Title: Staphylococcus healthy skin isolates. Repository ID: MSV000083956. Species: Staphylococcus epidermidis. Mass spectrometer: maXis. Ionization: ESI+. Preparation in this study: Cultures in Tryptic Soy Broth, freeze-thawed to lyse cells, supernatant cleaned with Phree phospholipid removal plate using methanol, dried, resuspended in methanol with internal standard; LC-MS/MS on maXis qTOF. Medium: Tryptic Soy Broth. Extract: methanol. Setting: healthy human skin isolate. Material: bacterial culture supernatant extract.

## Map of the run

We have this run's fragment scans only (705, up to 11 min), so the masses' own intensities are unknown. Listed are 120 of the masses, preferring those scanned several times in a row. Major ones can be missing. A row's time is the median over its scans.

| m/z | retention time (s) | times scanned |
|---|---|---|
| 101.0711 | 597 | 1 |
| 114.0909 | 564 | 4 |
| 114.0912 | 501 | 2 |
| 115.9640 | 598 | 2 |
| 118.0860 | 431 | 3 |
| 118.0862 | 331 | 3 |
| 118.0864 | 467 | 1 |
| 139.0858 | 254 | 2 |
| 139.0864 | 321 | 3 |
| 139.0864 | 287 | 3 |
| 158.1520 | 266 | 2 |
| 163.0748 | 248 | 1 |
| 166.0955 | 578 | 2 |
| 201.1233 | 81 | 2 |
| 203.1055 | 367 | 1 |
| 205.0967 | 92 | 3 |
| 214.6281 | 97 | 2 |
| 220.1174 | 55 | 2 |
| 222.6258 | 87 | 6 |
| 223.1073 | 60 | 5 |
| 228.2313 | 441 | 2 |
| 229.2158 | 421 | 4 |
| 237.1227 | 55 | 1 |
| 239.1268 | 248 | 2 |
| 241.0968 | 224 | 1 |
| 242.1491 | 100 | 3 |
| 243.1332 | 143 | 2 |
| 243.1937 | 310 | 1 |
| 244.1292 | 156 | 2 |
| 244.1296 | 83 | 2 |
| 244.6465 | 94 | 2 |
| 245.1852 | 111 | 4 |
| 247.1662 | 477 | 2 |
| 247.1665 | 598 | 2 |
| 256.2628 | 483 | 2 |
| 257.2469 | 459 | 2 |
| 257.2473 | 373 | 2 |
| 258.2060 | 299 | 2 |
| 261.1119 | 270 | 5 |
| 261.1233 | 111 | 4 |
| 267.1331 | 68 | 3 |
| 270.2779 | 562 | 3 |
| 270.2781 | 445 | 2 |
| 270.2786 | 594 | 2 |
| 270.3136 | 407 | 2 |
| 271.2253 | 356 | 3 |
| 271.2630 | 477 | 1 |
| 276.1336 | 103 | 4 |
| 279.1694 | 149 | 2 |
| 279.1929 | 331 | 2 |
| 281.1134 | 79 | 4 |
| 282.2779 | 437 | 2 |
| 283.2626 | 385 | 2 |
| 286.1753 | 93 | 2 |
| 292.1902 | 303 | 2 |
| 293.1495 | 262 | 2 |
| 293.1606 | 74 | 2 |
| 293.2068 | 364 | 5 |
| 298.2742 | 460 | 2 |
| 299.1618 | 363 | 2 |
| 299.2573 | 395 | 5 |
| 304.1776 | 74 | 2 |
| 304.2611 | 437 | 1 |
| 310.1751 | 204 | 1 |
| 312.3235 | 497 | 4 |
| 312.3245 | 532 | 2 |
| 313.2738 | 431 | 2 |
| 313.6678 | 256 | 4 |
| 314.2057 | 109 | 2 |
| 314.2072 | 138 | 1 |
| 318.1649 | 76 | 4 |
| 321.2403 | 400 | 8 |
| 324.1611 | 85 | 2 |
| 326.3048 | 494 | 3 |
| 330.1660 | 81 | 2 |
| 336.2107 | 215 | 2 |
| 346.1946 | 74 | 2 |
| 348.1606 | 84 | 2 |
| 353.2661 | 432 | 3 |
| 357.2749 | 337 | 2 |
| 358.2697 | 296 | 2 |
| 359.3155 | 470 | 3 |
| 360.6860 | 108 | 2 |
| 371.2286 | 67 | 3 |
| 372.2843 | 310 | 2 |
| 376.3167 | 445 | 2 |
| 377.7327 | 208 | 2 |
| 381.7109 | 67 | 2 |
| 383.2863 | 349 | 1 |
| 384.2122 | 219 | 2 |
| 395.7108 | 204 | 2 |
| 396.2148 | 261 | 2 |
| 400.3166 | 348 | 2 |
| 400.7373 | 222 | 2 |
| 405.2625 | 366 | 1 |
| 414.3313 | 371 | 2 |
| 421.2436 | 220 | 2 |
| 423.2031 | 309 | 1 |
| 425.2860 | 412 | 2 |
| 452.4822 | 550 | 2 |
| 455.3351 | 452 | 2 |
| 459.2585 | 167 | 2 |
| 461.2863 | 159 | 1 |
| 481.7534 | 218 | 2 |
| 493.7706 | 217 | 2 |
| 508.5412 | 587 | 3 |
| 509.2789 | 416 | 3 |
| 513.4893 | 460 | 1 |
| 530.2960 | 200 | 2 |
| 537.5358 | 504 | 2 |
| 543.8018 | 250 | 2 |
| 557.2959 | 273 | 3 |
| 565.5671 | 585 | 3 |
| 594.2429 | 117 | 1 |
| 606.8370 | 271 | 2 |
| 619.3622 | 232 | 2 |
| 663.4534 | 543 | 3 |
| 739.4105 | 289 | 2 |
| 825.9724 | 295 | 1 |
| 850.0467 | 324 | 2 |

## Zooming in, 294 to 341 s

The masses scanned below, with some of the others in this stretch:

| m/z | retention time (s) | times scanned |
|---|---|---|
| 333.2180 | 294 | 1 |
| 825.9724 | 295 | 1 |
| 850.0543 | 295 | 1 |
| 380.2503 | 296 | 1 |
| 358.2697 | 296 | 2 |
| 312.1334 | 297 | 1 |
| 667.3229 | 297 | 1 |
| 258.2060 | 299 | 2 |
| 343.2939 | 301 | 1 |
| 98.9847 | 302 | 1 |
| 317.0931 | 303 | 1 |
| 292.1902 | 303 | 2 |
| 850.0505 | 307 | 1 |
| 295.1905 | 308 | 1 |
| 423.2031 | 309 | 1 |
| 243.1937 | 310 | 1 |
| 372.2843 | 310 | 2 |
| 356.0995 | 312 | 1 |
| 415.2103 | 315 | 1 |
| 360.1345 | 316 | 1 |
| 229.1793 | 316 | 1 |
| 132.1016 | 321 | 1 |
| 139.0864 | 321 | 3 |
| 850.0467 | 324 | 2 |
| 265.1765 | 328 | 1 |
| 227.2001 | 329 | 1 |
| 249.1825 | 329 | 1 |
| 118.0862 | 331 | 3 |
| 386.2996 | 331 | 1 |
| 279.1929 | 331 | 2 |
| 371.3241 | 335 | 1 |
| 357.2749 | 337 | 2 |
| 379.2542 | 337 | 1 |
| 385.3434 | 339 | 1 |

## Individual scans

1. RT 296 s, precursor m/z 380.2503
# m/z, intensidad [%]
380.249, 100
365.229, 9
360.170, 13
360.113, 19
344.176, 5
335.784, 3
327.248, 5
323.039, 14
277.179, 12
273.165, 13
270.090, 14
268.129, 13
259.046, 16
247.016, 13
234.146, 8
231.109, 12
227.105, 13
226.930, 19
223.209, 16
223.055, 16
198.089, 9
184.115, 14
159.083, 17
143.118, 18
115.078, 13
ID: Ion formula probably C18H35N3NaO4+. This ion alone may not settle the call. Much of the strong signal is not assigned to this ion.

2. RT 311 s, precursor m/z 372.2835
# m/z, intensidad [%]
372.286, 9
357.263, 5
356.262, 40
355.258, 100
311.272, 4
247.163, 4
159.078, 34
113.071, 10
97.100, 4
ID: Likely formula C19H37N3O4 ([M+H]+, ion C19H38N3O4+). Likely class: Carboxylic acids and derivatives.
Fragment ions:
372.286 C19H38N3O4+ precursor
355.258 C19H35N2O4+ loss of NH3
311.272 C18H35N2O2+ loss of CH3NO2
247.163 C11H23N2O4+
113.071 C5H9N2O+
97.100 C7H13+

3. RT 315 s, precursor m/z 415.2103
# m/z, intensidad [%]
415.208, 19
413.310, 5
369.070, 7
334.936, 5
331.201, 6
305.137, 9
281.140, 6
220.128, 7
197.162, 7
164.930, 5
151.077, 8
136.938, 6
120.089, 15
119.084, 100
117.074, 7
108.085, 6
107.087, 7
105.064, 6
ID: Ion formula probably C24H31O6+.
Fragment ions:
415.208 C24H31O6+ precursor
305.137 C17H21O5+
281.140 C15H21O5+
119.084 C9H11+
107.087 C8H11+

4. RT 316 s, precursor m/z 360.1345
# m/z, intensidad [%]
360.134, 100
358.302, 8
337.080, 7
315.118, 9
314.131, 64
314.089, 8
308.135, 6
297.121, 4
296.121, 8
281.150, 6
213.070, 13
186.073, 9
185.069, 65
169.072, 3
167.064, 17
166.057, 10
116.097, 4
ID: Likely O=C(NC(Cc1ccccc1)C(=O)O)c1nccc2c1[nH]c1ccccc12 (C21H17N3O3, [M+H]+). Likely class: Carboxylic acids and derivatives.
Fragment ions:
360.134 C21H18N3O3+ precursor
314.131 C20H16N3O+ loss of CH2O2
314.089 C19H12N3O2+ loss of C2H6O
296.121 C20H14N3+ loss of CH2O2 + H2O
213.070 C17H9+
185.069 C11H9N2O+
Chance of each structure for C21H17N3O3 [M+H]+:
0.71 O=C(NC(Cc1ccccc1)C(=O)O)c1nccc2c1[nH]c1ccccc12
0.29 other

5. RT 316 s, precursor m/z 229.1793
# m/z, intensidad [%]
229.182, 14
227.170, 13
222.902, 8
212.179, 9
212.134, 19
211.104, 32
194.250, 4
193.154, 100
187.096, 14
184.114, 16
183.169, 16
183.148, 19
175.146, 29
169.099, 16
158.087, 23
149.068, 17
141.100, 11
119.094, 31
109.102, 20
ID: Ion formula C13H25O3+; adduct and structure open. This scan alone may not settle the call. Much of the strong signal is not assigned to this ion.

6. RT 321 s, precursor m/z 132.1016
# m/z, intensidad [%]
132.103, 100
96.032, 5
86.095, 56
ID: Likely formula C6H13NO2 ([M+H]+, ion C6H14NO2+). Likely class: Carboxylic acids and derivatives. This scan alone may not settle the call.
Fragment ions:
132.103 C6H14NO2+ precursor
86.095 C5H12N+ loss of CH2O2
Chance of each structure for C6H13NO2 [M+H]+:
0.45 Leucine, CC(C)CC(N)C(=O)O
0.07 Isoleucine, CCC(C)C(N)C(=O)O
0.48 other

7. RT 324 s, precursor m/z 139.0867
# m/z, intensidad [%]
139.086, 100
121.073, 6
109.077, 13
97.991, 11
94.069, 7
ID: Likely formula C7H10N2O ([M+H]+, ion C7H11N2O+).

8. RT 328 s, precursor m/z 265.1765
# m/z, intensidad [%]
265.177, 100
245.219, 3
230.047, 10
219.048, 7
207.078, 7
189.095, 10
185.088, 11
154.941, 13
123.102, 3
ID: Ion formula probably C14H26NaO3+. This ion alone may not settle the call.

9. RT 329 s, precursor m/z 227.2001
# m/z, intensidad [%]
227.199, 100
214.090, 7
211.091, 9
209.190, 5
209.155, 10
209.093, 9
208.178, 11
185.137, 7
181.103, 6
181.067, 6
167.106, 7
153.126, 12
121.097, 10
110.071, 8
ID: A weak lead: FA 14:1, C14H26O2, [M+H]+.

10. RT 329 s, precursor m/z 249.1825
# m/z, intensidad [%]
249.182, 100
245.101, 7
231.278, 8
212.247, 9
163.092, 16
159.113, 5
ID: Appears at about the same time as scan 9, and the two masses fit one molecule, C14H26O2, as [M+H]+ there and [M+Na]+ here. The ion is then C14H26NaO2+.

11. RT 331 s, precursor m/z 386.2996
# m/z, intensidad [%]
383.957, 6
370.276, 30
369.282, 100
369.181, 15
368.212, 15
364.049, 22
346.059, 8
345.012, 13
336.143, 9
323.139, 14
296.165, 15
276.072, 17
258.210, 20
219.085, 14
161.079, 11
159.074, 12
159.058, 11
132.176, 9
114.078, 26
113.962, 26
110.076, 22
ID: Ion formula probably C20H40N3O4+. This scan alone may not settle the call. Much of the strong signal is not assigned to this ion.

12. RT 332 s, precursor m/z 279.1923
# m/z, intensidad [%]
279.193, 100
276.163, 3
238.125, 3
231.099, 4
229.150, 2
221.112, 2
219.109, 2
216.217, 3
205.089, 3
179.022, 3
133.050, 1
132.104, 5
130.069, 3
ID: Ion formula probably C15H28NaO3+. This ion alone may not settle the call.

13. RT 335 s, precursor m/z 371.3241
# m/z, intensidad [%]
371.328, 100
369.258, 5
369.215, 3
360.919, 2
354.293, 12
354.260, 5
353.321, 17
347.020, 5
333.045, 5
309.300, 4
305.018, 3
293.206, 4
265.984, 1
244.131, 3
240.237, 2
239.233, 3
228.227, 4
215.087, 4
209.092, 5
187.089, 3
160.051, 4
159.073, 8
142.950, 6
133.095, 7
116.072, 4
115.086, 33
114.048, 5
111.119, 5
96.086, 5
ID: Ion formula probably C21H43N2O3+.

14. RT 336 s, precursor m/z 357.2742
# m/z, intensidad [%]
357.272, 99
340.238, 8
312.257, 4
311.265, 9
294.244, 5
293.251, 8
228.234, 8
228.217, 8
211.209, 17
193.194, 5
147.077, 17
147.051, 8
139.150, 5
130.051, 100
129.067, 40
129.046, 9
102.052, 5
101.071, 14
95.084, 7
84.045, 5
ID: [M+H]+ of C19H36N2O4; a weak lead is Gln-C14:0, CCCCCCCCCCCCCC(=O)NC(CCC(N)=O)C(=O)O or something close to it.
Fragment ions:
357.272 C19H37N2O4+ precursor
312.257 C18H34NO3+ loss of CH3NO
294.244 C18H32NO2+ loss of CH5NO2
228.234 C14H30NO+
193.194 C14H25+
147.077 C5H11N2O3+
139.150 C10H19+
130.051 C5H8NO3+
129.067 C5H9N2O2+
129.046 C8H5N2+
101.071 C4H9N2O+
95.084 C7H11+
84.045 C4H6NO+

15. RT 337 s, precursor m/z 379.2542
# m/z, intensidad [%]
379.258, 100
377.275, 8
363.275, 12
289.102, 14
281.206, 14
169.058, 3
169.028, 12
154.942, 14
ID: Appears at about the same time as scan 14, and together they fit one molecule, C19H36N2O4, as [M+H]+ there and [M+Na]+ here. So this ion is probably C19H36N2NaO4+.

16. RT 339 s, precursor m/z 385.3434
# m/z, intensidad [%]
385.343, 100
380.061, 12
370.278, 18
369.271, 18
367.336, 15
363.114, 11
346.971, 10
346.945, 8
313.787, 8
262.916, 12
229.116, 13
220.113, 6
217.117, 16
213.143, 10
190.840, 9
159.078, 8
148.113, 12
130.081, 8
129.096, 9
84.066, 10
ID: Ion formula probably C22H45N2O3+. This scan alone may not settle the call.

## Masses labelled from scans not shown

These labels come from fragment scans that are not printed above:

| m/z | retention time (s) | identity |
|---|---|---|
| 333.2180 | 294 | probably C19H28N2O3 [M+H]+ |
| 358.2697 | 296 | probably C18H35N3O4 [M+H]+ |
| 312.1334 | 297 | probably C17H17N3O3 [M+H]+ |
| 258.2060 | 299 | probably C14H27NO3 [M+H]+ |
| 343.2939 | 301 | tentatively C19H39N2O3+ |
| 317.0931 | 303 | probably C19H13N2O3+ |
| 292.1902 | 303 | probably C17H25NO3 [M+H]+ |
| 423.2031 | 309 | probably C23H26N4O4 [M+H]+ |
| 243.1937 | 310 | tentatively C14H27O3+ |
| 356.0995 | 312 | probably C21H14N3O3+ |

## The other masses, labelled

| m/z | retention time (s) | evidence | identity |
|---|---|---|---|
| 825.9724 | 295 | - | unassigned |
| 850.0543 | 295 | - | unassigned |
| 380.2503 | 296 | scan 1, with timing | probably [M+Na]+ of the molecule that gives 358.2697 (C18H35N3O4) |
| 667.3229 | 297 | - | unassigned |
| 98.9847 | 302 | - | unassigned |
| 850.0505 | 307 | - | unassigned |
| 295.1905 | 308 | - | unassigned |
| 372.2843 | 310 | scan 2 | probably C19H37N3O4 [M+H]+ |
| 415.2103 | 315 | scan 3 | tentatively C24H31O6+ |
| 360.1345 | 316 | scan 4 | likely O=C(NC(Cc1ccccc1)C(=O)O)c1nccc2c1[nH]c1ccccc12, C21H17N3O3 [M+H]+ |
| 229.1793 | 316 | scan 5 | probably C13H25O3+ (the spectrum may be mixed) |
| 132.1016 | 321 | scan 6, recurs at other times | probably C6H13NO2 [M+H]+ (perhaps background, or a peak's tail) |
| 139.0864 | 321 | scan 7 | probably C7H10N2O [M+H]+ |
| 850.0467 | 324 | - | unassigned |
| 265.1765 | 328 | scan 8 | tentatively C14H26NaO3+ |
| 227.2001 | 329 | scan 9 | tentatively FA 14:1, C14H26O2 [M+H]+ |
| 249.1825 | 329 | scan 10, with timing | probably [M+Na]+ of the molecule that gives 227.2001 (tentatively FA 14:1) |
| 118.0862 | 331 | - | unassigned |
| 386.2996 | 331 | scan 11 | tentatively C20H40N3O4+ (the spectrum may be mixed) |
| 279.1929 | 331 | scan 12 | tentatively C15H28NaO3+ |
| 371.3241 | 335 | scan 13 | tentatively C21H43N2O3+ |
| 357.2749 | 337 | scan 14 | tentatively Gln-C14:0 or an isomer, C19H36N2O4 [M+H]+ |
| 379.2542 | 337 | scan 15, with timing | probably [M+Na]+ of the molecule that gives 357.2749 (tentatively Gln-C14:0 or an isomer) |
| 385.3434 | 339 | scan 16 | tentatively C22H45N2O3+ |

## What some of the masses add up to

- At 296 s, 2 masses probably come from one molecule, C18H35N3O4: 358.2697 [M+H]+ and 380.2503 [M+Na]+.
- At 329 s, 2 masses probably come from one molecule, tentatively FA 14:1 (C14H26O2): 227.2001 [M+H]+ and 249.1825 [M+Na]+.
- At 337 s, 2 masses probably come from one molecule, tentatively Gln-C14:0 or an isomer (C19H36N2O4): 357.2749 [M+H]+ and 379.2542 [M+Na]+.